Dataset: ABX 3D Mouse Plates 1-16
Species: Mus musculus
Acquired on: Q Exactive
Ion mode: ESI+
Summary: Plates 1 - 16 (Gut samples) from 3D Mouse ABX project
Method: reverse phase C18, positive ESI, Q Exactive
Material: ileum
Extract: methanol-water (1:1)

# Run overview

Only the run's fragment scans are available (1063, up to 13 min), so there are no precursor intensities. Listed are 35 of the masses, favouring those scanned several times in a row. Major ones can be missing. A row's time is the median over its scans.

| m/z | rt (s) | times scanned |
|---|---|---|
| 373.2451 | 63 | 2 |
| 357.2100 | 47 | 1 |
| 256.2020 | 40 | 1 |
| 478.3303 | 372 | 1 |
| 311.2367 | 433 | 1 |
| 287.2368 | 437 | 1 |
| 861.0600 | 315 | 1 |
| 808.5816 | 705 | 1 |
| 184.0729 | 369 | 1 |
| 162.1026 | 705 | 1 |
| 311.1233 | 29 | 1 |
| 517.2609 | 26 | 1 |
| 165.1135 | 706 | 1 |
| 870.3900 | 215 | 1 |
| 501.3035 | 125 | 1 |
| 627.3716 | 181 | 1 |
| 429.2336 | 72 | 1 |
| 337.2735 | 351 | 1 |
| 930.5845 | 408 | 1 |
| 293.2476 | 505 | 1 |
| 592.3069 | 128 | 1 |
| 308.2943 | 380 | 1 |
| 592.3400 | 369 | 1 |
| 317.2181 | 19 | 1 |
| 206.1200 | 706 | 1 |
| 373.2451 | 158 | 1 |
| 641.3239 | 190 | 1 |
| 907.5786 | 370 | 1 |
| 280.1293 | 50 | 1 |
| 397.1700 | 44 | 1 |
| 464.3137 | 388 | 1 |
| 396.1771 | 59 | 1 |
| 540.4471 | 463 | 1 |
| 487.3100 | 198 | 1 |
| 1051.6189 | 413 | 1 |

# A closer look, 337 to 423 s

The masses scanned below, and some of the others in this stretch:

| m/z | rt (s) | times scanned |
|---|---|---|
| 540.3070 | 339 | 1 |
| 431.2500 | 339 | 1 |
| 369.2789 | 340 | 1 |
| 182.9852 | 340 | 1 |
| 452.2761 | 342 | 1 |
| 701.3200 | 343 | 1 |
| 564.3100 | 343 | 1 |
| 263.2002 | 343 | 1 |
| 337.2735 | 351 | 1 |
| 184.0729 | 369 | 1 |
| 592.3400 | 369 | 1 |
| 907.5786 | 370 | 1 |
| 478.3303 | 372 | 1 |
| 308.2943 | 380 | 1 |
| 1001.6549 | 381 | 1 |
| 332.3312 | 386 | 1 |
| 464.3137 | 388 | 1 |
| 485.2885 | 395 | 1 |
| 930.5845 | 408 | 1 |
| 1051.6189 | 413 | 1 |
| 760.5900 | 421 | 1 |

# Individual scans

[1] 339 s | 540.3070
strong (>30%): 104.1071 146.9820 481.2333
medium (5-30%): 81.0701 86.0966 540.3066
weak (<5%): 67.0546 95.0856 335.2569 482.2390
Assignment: C26H48NNaO7P+; most likely C26H48NO7P as [M+Na]+. No structure assigned. Confidence 0.88. Class: Glycerophospholipids. This scan alone may not settle the call.
Assigned peaks:
  81.0701 C6H9+
  86.0966 C5H12N+
  104.1071 C5H14NO+
  146.9820 C2H5NaO4P+
  481.2333 C23H39NaO7P+ loss of C3H9N
  540.3066 precursor

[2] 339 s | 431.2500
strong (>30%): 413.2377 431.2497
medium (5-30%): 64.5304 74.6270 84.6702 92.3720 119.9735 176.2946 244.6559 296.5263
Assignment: The ion is C28H32FN2O+. This scan alone may not settle the call.

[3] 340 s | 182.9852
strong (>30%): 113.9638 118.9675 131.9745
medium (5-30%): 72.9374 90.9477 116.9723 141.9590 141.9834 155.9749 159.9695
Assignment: Reads as inorganic or metal-containing ion. Confidence 0.80.

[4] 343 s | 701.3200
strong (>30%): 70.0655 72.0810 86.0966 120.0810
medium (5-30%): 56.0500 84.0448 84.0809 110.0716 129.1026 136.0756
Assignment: Small ions: 136.0756 C8H10NO+, 129.1026 C6H13N2O+, 120.0810 C8H10N+, 110.0716 C5H8N3+, 86.0966 C5H12N+, 84.0809 C5H10N+, 84.0448 C4H6NO+, 72.0810 C4H10N+, 70.0655 C4H8N+, 56.0500 C3H6N+. Possible markers: 136.0756 (tyrosine immonium), 120.0810 (phenylalanine immonium), 86.0966 (leucine or isoleucine immonium). Tentative formulas, best first: C26H49N6O16+, score 0.33.

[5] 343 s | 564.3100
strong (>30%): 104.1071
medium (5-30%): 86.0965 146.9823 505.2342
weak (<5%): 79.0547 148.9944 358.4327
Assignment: Small ions: 104.1071 C5H14NO+, 86.0965 C5H12N+. Possible markers: 104.1071 (choline), 86.0965 (leucine or isoleucine immonium).

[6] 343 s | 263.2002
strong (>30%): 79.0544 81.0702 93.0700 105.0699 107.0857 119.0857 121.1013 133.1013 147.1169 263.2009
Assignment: A weak lead: FA 17:3;O, C17H28O3, [M+H-H2O]+. Confidence 0.69.
Assigned peaks:
  79.0544 C6H7+
  81.0702 C6H9+
  93.0700 C7H9+
  105.0699 C8H9+
  107.0857 C8H11+
  119.0857 C9H11+
  121.1013 C9H13+
  133.1013 C10H13+
  147.1169 C11H15+
  263.2009 precursor

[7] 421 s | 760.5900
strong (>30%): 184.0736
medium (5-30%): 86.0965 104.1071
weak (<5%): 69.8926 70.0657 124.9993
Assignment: Small ions: 104.1071 C5H14NO+, 86.0965 C5H12N+.

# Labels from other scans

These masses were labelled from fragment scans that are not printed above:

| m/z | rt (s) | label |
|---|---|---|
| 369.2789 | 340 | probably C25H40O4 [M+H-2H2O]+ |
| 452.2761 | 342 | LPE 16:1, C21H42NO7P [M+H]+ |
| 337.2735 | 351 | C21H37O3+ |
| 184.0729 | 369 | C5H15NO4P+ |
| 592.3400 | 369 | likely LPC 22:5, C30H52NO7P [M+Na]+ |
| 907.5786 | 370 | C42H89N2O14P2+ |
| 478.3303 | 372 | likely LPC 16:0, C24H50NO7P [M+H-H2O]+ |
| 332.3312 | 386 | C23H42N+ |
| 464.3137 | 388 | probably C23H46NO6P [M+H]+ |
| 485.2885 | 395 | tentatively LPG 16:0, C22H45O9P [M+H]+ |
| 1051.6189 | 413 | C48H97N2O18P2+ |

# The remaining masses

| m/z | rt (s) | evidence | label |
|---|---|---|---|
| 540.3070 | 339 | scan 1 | probably C26H48NO7P [M+Na]+ |
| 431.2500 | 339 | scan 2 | probably C28H32FN2O+ |
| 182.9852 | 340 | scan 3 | probably an inorganic or metal-containing ion |
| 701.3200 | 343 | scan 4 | unknown |
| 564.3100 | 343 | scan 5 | unknown |
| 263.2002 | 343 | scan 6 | tentatively FA 17:3;O, C17H28O3 [M+H-H2O]+ |
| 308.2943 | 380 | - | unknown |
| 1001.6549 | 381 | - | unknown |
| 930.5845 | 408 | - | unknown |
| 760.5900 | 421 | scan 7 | unknown |